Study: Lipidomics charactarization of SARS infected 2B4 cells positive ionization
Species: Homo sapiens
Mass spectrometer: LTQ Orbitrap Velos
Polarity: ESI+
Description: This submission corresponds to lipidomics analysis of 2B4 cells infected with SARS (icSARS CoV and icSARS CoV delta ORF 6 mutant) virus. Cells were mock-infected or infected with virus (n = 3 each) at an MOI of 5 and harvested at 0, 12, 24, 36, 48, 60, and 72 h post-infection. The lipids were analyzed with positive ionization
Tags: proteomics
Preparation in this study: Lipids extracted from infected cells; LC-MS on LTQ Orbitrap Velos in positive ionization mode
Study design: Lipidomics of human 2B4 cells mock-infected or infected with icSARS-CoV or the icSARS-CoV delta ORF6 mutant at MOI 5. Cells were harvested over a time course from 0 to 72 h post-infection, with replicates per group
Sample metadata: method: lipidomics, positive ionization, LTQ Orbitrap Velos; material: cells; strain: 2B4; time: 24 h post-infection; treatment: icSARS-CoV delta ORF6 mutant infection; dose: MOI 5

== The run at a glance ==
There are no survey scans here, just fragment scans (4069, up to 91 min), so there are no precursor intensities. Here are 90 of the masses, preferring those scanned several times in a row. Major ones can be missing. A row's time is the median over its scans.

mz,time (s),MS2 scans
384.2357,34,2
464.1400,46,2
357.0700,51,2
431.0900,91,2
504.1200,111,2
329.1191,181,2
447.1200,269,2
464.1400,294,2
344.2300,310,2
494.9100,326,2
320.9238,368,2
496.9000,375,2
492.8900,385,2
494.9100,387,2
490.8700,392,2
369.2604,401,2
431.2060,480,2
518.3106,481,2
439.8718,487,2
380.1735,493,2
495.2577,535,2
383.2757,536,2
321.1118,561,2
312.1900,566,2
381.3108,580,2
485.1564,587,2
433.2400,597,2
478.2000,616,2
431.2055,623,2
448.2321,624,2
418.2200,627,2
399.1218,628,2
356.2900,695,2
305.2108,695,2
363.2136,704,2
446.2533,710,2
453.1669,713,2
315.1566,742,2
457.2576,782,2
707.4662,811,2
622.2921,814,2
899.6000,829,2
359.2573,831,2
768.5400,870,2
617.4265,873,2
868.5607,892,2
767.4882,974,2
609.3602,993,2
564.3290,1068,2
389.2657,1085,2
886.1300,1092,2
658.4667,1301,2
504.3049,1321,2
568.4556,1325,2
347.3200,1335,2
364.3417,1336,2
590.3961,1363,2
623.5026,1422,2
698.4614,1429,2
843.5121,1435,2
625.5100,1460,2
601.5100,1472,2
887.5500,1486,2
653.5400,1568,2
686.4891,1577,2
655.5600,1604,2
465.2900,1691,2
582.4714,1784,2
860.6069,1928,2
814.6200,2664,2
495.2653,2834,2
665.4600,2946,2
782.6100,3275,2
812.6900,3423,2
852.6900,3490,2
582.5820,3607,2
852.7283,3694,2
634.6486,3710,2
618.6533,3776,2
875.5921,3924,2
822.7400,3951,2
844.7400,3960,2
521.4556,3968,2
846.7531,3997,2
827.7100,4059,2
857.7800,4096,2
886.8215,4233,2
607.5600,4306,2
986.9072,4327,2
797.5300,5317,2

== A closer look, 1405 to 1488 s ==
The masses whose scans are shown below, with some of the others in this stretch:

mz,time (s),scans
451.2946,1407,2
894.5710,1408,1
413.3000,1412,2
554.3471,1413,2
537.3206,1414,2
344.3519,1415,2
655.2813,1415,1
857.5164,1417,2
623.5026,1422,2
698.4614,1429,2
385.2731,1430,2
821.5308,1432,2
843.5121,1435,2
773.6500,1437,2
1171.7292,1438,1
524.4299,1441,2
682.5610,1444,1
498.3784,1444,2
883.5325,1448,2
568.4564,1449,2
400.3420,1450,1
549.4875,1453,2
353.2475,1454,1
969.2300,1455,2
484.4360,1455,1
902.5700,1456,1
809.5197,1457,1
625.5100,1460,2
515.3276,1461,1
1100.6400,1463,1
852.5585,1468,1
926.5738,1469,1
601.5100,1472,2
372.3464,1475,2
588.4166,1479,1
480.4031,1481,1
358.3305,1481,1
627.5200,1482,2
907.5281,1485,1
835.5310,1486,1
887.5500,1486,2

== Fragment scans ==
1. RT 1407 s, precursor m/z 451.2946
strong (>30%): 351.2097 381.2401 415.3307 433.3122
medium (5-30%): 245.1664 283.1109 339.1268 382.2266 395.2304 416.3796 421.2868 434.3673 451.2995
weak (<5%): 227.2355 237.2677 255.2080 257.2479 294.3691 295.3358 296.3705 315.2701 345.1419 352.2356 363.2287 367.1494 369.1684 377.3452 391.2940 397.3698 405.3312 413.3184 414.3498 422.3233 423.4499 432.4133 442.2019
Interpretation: Tentative composition C28H39N2O3+.

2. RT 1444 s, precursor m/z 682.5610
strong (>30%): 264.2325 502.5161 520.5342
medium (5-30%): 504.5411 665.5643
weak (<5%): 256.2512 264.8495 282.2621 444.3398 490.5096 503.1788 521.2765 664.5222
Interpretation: Reads as inorganic or metal-containing ion. (p = 0.80)

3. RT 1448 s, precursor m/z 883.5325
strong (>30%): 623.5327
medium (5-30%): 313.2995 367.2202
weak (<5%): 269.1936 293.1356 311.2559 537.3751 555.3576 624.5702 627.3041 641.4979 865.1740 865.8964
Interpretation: Likely the lipid PI 38:6 (C47H79O13P, [M+H]+). This scan alone may not settle the call. (p = 0.90)

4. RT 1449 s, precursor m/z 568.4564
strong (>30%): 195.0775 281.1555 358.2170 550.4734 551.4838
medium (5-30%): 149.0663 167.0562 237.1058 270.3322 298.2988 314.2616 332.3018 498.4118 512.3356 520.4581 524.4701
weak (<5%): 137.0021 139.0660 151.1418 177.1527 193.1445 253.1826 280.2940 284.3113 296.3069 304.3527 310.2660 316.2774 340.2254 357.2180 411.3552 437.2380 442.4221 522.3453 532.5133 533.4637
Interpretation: Tentative composition C33H62NO6+. This scan alone may not settle the call.

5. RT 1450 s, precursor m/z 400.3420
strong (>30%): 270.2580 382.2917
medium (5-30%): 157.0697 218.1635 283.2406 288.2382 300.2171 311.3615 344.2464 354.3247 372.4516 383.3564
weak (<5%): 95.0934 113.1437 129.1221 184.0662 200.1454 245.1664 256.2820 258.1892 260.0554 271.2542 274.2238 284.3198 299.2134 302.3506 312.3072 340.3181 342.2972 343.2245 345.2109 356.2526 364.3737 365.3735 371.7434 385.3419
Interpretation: Tentative composition C23H46NO4+. This scan alone may not settle the call.

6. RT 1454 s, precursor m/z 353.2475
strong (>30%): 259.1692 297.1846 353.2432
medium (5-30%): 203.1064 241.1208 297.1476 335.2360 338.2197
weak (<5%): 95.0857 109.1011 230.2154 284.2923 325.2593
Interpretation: Losses from the precursor: C4H8 to 297.1846. Small ions: 109.1011 C8H13+, 95.0857 C7H11+.

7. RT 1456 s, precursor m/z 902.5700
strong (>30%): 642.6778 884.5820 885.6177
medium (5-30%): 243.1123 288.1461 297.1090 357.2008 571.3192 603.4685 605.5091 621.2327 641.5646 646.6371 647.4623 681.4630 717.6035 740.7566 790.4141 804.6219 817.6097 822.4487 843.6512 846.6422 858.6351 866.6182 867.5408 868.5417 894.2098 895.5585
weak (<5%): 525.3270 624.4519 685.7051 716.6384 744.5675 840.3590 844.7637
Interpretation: Tentative composition C47H85NO13P+. This ion alone may not settle the call.

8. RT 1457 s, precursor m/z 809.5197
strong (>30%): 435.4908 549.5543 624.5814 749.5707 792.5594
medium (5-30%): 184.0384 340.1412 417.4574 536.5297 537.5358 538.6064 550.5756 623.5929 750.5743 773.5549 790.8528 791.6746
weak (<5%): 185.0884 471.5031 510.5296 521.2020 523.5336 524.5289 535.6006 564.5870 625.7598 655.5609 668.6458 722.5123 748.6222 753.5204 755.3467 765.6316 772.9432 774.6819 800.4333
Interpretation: Tentative composition C41H78O13P+. This scan alone may not settle the call. Some main peaks are unassigned, so the spectrum may be mixed.

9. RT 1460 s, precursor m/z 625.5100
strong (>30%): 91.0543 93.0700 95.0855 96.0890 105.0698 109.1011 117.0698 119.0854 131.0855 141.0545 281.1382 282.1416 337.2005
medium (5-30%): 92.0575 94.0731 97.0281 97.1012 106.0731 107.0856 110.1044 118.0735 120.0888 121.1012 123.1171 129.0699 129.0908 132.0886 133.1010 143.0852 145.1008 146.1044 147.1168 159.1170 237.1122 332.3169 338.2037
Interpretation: Small ions: 159.1170 C12H15+, 147.1168 C11H15+, 145.1008 C11H13+, 143.0852 C11H11+, 141.0545 C7H9O3+, 133.1010 C10H13+, 131.0855 C10H11+, 129.0908 C7H13O2+, 129.0699 C10H9+, 123.1171 C9H15+, 121.1012 C9H13+, 119.0854 C9H11+, 117.0698 C9H9+, 109.1011 C8H13+, 107.0856 C8H11+, 105.0698 C8H9+, 97.1012 C7H13+, 97.0281 C5H5O2+, 95.0855 C7H11+, 93.0700 C7H9+, 91.0543 C7H7+.

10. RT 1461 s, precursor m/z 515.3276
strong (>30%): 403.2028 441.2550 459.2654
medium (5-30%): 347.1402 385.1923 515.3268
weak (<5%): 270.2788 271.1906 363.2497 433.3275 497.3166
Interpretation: Tentative composition C31H48O4P+. (p = 0.57).
Peak formulas, by exact mass:
347.1402 = C19H24O4P+
385.1923 = C23H30O3P+
403.2028 = C23H32O4P+
441.2550 = C27H38O3P+
459.2654 = C27H40O4P+
515.3268 = C31H48O4P+ (precursor)

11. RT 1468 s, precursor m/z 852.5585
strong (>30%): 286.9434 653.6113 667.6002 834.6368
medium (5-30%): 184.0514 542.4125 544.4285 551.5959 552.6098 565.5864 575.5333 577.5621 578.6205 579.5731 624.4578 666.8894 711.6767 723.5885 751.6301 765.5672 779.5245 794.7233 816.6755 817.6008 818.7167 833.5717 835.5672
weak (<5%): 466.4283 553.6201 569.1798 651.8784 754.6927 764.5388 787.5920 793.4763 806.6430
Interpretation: Tentative composition C43H83NO13P+. This scan alone may not settle the call.

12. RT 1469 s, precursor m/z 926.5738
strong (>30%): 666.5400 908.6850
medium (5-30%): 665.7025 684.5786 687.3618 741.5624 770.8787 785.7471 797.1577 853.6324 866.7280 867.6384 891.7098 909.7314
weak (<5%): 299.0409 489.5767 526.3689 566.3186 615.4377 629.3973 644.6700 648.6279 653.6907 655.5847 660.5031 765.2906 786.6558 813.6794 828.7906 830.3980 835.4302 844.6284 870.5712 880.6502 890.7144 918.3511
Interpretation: Tentative composition C49H85NO13P+.

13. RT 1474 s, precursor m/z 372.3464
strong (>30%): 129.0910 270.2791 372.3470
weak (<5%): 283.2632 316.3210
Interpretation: Composition C22H46NO3+; not identified further. This scan alone may not settle the call. (p = 0.92).
Peak formulas, by exact mass:
129.0910 = C7H13O2+
270.2791 = C17H36NO+
283.2632 = C18H35O2+
372.3470 = C22H46NO3+ (precursor)

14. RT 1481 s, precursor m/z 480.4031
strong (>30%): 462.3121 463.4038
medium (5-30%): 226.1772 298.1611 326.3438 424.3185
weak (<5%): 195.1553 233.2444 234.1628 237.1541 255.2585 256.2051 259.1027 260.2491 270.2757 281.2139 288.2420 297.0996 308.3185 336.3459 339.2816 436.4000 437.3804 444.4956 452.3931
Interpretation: Tentative composition C29H54NO4+.

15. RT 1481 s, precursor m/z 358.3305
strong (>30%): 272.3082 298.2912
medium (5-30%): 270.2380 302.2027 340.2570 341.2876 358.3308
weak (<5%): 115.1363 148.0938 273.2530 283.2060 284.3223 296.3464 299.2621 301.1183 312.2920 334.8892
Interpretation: Tentative composition C21H44NO3+. This scan alone may not settle the call. Some main peaks are unassigned, so the spectrum may be mixed.

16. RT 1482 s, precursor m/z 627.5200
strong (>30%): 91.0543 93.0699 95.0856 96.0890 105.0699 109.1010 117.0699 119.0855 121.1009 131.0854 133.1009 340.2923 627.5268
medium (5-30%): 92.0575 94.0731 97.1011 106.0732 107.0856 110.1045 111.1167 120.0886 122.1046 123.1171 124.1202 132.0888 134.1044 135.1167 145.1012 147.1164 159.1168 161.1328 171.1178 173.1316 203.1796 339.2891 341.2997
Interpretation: Ranked ion formulas (unconfirmed): C37H71O7+, score 0.36. Small ions: 161.1328 C12H17+, 159.1168 C12H15+, 147.1164 C11H15+, 145.1012 C11H13+, 135.1167 C10H15+, 133.1009 C10H13+, 131.0854 C10H11+, 123.1171 C9H15+, 121.1009 C9H13+, 119.0855 C9H11+, 117.0699 C9H9+, 111.1167 C8H15+, 109.1010 C8H13+, 107.0856 C8H11+, 105.0699 C8H9+, 97.1011 C7H13+, 95.0856 C7H11+, 93.0699 C7H9+, 91.0543 C7H7+.

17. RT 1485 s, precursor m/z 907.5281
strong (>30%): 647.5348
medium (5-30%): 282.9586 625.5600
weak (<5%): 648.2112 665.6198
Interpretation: Tentative composition C49H80O13P+. This scan alone may not settle the call.

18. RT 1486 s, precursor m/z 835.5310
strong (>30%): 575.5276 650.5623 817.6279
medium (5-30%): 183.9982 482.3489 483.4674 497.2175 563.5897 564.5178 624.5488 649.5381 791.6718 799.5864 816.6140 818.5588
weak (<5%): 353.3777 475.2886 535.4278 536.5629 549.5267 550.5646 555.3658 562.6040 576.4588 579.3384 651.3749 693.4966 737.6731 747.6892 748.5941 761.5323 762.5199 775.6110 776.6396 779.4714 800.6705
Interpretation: Tentative composition C43H80O13P+. This scan alone may not settle the call.

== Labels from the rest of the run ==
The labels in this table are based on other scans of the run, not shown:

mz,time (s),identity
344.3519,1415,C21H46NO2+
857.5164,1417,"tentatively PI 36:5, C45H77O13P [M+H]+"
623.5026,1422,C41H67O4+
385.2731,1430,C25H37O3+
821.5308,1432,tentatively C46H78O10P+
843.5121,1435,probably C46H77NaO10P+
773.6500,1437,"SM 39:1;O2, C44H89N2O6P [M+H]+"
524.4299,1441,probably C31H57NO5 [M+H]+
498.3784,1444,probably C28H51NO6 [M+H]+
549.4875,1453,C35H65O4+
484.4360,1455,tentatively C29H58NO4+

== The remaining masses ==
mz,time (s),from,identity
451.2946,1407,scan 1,tentatively C28H39N2O3+
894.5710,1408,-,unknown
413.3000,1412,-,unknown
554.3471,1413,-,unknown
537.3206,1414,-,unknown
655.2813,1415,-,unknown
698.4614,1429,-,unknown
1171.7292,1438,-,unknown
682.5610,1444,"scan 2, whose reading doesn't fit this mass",unknown
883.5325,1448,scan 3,"likely PI 38:6, C47H79O13P [M+H]+"
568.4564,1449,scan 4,tentatively C33H62NO6+
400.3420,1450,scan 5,tentatively C23H46NO4+
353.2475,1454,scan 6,unknown
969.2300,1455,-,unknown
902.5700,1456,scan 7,tentatively C47H85NO13P+
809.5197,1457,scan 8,tentatively C41H78O13P+ (the spectrum may be mixed)
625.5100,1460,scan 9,unknown
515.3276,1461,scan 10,tentatively C31H48O4P+
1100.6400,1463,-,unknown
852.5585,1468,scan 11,tentatively C43H83NO13P+
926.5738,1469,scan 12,tentatively C49H85NO13P+
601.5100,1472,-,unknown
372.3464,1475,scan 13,probably C22H46NO3+
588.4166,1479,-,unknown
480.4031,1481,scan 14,tentatively C29H54NO4+
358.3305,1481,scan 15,tentatively C21H44NO3+ (the spectrum may be mixed)
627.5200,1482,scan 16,unknown
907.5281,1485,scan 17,tentatively C49H80O13P+
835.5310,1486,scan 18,tentatively C43H80O13P+
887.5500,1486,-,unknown